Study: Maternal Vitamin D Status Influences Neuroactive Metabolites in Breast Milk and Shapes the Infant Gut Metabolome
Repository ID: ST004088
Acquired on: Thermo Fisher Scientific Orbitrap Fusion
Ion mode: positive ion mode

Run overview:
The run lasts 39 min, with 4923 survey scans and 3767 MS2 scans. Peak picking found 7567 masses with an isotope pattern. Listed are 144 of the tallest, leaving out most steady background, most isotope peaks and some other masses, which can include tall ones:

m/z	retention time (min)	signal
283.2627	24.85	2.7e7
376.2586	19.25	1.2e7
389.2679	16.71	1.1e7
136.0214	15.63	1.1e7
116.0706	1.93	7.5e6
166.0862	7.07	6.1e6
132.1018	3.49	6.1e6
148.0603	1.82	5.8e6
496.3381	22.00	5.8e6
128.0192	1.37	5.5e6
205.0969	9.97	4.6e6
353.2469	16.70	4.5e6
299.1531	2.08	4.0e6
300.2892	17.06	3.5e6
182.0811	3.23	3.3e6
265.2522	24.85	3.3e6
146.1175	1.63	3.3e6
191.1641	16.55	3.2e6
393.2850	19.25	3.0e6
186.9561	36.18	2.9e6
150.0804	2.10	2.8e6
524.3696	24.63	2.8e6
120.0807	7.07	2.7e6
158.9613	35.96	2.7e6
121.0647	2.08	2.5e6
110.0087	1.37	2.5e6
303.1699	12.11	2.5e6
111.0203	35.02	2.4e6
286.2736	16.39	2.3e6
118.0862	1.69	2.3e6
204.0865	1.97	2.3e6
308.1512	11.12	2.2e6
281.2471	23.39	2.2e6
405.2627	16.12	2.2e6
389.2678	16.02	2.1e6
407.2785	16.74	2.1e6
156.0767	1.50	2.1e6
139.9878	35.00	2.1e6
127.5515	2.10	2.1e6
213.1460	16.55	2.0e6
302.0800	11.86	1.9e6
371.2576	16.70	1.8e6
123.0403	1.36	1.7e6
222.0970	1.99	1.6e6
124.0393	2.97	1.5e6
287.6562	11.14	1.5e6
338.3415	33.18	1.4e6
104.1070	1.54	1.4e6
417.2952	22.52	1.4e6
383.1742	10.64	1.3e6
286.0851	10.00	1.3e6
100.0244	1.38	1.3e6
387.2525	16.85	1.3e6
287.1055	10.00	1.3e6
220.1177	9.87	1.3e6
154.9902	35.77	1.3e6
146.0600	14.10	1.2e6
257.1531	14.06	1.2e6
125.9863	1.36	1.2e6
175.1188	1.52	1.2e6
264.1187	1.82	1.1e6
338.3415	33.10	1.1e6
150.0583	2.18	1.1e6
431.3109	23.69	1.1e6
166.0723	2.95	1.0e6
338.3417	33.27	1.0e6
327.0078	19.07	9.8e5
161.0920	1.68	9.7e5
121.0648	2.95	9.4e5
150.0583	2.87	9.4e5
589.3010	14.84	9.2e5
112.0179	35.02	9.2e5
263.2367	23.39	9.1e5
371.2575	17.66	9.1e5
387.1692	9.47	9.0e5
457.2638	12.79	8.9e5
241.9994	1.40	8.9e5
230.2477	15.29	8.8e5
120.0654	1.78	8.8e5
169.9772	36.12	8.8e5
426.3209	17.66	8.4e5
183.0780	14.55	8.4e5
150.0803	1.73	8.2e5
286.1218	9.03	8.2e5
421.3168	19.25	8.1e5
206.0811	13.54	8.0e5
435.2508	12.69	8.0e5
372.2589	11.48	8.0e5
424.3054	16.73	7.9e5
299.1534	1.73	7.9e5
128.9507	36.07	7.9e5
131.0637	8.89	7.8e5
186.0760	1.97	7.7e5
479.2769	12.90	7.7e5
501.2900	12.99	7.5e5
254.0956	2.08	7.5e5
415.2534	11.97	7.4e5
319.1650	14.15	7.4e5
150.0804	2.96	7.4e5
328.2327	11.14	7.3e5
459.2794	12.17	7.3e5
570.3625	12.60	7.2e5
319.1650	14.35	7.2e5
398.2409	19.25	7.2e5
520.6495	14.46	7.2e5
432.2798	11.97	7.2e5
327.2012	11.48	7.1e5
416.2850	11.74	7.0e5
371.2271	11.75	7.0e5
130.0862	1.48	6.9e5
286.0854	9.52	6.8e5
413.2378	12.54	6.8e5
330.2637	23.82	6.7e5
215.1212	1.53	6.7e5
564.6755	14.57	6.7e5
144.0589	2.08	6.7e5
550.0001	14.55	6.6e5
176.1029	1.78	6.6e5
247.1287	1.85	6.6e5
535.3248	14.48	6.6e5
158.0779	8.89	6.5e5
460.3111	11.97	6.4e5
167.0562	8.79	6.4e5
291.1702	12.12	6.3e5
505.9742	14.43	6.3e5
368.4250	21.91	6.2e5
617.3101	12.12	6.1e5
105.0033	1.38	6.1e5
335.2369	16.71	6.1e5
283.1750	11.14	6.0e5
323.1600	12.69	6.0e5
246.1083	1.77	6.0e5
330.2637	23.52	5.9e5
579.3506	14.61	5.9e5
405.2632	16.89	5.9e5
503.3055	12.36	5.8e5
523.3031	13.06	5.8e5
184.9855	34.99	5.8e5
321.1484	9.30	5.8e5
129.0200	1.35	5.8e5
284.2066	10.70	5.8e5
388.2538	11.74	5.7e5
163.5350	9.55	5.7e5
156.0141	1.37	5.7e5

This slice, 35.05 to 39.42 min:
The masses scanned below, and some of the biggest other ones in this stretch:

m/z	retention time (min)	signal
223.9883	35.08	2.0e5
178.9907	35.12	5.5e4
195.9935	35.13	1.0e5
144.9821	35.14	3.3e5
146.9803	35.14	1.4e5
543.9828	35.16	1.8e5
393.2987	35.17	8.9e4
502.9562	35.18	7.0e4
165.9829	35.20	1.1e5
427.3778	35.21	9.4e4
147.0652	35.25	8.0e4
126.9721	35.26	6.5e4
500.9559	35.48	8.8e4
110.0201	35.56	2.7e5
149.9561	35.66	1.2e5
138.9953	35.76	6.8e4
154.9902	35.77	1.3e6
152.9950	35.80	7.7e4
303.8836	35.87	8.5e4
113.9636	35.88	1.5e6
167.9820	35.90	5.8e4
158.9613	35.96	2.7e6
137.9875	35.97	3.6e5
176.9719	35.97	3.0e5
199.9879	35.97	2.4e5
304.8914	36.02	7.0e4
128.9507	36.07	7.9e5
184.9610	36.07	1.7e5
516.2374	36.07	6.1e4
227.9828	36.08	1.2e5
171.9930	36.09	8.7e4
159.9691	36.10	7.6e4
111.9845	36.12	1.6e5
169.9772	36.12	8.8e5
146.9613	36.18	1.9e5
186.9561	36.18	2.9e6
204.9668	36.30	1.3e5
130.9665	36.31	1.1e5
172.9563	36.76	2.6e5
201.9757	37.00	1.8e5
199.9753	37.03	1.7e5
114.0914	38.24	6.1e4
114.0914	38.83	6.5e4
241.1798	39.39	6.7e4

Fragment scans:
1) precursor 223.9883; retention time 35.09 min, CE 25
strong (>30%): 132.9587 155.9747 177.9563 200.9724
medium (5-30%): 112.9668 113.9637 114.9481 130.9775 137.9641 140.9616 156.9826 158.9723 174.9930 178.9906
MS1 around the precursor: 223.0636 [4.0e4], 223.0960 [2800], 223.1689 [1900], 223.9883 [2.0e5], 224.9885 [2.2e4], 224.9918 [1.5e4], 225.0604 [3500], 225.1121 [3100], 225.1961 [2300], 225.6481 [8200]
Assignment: Likely inorganic or metal-containing ion. Estimated probability 0.80.

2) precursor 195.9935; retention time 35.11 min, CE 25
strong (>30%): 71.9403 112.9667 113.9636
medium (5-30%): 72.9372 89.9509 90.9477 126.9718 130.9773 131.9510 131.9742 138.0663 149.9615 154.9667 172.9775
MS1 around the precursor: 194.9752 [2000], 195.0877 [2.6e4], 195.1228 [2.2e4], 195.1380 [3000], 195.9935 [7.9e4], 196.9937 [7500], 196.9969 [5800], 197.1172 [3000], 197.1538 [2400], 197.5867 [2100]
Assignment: Likely inorganic or metal-containing ion. Estimated probability 0.80.

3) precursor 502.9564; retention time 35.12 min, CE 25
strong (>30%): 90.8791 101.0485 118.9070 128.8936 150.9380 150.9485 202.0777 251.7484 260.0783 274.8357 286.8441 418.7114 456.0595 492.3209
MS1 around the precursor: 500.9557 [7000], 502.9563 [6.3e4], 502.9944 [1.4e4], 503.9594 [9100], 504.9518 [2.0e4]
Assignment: Likely inorganic or metal-containing ion. Estimated probability 0.65.

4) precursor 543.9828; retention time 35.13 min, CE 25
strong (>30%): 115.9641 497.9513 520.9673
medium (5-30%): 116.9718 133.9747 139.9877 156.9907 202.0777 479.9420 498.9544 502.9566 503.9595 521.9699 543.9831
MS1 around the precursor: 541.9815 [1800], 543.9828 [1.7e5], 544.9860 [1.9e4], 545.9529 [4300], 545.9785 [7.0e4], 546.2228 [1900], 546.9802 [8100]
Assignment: Likely inorganic or metal-containing ion. Estimated probability 0.80.

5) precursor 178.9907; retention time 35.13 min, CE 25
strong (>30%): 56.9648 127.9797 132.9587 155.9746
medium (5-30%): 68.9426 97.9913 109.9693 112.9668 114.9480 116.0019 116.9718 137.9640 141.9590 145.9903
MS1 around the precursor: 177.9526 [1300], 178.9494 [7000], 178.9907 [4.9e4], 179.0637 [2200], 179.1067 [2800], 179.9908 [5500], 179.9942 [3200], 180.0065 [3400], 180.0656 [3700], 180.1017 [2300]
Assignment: Likely inorganic or metal-containing ion. Estimated probability 0.80.

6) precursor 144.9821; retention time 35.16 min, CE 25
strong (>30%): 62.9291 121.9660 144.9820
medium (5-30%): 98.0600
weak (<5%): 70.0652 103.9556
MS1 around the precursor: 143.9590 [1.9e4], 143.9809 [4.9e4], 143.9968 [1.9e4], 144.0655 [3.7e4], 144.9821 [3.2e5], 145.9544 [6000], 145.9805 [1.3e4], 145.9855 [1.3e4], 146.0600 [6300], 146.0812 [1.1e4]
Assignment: Likely inorganic or metal-containing ion. Estimated probability 0.80.

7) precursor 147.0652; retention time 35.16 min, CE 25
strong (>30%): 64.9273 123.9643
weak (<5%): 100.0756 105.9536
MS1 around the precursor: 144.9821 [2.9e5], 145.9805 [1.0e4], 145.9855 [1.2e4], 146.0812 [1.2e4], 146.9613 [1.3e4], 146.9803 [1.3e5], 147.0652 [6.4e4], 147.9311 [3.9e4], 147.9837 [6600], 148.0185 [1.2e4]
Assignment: Composition C6H11O4+; not identified further. Much of the strong signal is not assigned to this ion. The spectrum may be mixed.

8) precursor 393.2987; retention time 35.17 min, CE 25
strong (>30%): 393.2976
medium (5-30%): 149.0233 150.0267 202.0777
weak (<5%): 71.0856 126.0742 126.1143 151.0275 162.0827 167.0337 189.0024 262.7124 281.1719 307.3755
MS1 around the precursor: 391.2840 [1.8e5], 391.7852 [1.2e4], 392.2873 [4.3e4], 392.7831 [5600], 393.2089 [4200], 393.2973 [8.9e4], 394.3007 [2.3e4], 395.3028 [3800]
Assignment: Best ion formula, uncertain: C22H42NaO4+. A better scan would help confirm this.

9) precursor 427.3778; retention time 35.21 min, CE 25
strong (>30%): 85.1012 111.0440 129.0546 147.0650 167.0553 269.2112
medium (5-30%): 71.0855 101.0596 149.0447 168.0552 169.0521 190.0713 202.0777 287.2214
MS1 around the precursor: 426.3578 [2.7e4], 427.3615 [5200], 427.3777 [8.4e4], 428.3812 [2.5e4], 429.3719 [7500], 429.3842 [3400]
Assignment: Likely formula C26H50O4 ([M+H]+, ion C26H51O4+). Estimated probability 0.98. Class: Fatty Acyls.
Peaks: m/z 71.0855 C5H11+; m/z 85.1012 C6H13+; m/z 101.0596 C5H9O2+; m/z 111.0440 C6H7O2+; m/z 129.0546 C6H9O3+; m/z 147.0650 C6H11O4+; m/z 269.2112 C16H29O3+; m/z 287.2214 C16H31O4+
Possible structures for C26H50O4 [M+H]+ (probability): 0.13 bis(8-methylnonyl) hexanedioate, CC(C)CCCCCCCOC(=O)CCCCC(=O)OCCCCCCCC(C)C; 0.05 didecyl hexanedioate, CCCCCCCCCCOC(=O)CCCCC(=O)OCCCCCCCCCC; 0.04 CC(C)CCCC(C)CCOC(=O)CCCCC(=O)OCCC(C)CCCC(C)C (in silico); 0.04 bis(5-methyl-2-propan-2-ylhexyl) hexanedioate, CC(C)CCC(COC(=O)CCCCC(=O)OCC(CCC(C)C)C(C)C)C(C)C; 0.04 bis(2-ethyloctyl) hexanedioate, CCCCCCC(CC)COC(=O)CCCCC(=O)OCC(CC)CCCCCC; 0.70 none of these

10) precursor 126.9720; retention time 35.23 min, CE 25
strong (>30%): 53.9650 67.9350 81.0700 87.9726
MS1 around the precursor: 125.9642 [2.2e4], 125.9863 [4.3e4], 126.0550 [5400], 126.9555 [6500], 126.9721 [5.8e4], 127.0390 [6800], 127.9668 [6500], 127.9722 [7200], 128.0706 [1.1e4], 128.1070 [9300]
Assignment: Likely inorganic or metal-containing ion. Estimated probability 0.65.

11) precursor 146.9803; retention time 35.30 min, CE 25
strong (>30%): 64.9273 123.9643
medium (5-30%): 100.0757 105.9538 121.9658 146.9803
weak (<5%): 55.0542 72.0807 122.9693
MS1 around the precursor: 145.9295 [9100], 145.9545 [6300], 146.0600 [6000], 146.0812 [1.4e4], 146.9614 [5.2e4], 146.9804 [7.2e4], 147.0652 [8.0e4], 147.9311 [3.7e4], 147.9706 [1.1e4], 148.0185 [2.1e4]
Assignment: Likely inorganic or metal-containing ion. Estimated probability 0.80. The spectrum may be mixed.

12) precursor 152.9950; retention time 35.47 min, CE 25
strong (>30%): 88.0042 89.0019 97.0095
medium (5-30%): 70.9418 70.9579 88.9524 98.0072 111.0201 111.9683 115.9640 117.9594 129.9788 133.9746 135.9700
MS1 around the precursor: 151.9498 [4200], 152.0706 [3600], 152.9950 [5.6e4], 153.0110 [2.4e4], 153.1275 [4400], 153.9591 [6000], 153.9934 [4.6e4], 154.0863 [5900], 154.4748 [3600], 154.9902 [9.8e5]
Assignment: Likely inorganic or metal-containing ion. A better scan would help confirm this. Estimated probability 0.78.

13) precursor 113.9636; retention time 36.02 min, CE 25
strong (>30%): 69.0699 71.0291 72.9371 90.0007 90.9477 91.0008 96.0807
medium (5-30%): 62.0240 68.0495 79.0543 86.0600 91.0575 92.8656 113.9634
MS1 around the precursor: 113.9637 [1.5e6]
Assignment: Probably not a sample metabolite as such: iron adduct ion, FeC2H4NO+. Estimated probability 0.97.

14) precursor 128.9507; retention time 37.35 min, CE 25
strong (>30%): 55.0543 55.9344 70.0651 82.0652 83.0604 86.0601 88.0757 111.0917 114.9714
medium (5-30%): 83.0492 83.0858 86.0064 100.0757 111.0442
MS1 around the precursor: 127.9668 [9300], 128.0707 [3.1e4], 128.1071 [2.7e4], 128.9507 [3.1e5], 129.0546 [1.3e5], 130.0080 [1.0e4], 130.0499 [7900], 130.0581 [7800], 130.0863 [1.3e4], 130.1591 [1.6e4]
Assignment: Unknown.

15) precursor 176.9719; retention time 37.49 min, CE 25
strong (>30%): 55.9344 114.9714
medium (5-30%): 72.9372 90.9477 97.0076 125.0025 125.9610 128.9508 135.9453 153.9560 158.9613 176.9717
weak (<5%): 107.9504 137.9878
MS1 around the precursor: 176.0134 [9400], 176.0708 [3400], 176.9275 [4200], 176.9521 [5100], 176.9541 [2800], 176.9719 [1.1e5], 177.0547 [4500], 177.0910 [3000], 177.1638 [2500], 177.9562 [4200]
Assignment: Likely inorganic or metal-containing ion. Estimated probability 0.80.

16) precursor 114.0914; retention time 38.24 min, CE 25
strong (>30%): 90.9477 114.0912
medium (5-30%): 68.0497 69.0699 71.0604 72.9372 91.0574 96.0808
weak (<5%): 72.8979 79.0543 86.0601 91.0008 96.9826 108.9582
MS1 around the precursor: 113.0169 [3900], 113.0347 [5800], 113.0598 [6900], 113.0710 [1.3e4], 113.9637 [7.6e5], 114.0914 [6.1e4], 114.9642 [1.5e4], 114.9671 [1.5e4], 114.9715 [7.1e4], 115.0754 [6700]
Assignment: Likely formula C6H11NO ([M+H]+, ion C6H12NO+). The spectrum may be mixed.

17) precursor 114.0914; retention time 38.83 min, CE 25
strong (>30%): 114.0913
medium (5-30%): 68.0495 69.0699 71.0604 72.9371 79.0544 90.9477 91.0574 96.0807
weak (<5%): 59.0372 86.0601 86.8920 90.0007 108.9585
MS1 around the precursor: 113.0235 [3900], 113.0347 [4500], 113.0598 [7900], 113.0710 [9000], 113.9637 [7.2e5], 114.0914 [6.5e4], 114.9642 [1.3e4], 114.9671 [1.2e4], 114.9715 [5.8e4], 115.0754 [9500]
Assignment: Likely formula C6H11NO ([M+H]+, ion C6H12NO+). The spectrum may be mixed.

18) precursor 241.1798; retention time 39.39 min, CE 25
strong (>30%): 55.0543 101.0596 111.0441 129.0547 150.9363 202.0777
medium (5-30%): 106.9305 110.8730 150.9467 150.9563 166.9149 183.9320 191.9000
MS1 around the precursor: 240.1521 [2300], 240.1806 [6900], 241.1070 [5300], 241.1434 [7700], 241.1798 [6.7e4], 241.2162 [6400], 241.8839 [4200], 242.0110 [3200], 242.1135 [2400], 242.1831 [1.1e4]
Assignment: Composition C14H25O3+; not identified further. This ion alone may not settle the call. Much of the strong signal is not assigned to this ion.

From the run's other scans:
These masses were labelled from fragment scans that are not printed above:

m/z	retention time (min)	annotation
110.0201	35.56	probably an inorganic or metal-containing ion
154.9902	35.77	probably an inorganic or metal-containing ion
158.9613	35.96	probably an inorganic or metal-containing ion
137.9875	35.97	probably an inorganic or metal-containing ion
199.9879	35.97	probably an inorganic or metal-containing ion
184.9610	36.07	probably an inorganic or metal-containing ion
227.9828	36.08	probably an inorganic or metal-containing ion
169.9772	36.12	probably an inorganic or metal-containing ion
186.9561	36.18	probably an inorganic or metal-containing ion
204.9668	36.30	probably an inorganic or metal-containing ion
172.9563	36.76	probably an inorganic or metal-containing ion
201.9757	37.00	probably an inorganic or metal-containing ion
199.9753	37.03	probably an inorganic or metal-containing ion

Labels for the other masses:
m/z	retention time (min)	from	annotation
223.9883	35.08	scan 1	probably an inorganic or metal-containing ion
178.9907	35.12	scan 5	probably an inorganic or metal-containing ion
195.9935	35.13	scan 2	probably an inorganic or metal-containing ion
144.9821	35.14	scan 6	probably an inorganic or metal-containing ion
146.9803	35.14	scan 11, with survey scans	probably an isotope peak of 144.9821
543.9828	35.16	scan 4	probably an inorganic or metal-containing ion
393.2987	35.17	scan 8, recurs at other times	tentatively C22H42NaO4+ (perhaps background, or a peak's tail)
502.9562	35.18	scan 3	probably an inorganic or metal-containing ion
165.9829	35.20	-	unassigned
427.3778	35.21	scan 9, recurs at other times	probably C26H50O4 [M+H]+ (perhaps background, or a peak's tail)
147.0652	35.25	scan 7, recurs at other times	probably C6H11O4+ (the spectrum may be mixed) (perhaps background, or a peak's tail)
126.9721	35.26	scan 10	probably an inorganic or metal-containing ion
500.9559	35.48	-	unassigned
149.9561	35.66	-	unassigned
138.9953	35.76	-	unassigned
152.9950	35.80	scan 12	probably an inorganic or metal-containing ion
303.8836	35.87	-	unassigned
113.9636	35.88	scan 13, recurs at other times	probably an iron adduct ion (perhaps background, or a peak's tail)
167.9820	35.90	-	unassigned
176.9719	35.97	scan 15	probably an inorganic or metal-containing ion
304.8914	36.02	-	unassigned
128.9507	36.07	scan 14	unassigned
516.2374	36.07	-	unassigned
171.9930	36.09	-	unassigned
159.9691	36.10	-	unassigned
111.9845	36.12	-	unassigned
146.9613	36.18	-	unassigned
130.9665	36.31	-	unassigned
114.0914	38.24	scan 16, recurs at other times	probably C6H11NO [M+H]+ (the spectrum may be mixed) (perhaps background, or a peak's tail)
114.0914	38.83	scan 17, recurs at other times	probably C6H11NO [M+H]+ (the spectrum may be mixed) (perhaps background, or a peak's tail)
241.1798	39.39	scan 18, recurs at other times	probably C14H25O3+ (the spectrum may be mixed) (perhaps background, or a peak's tail)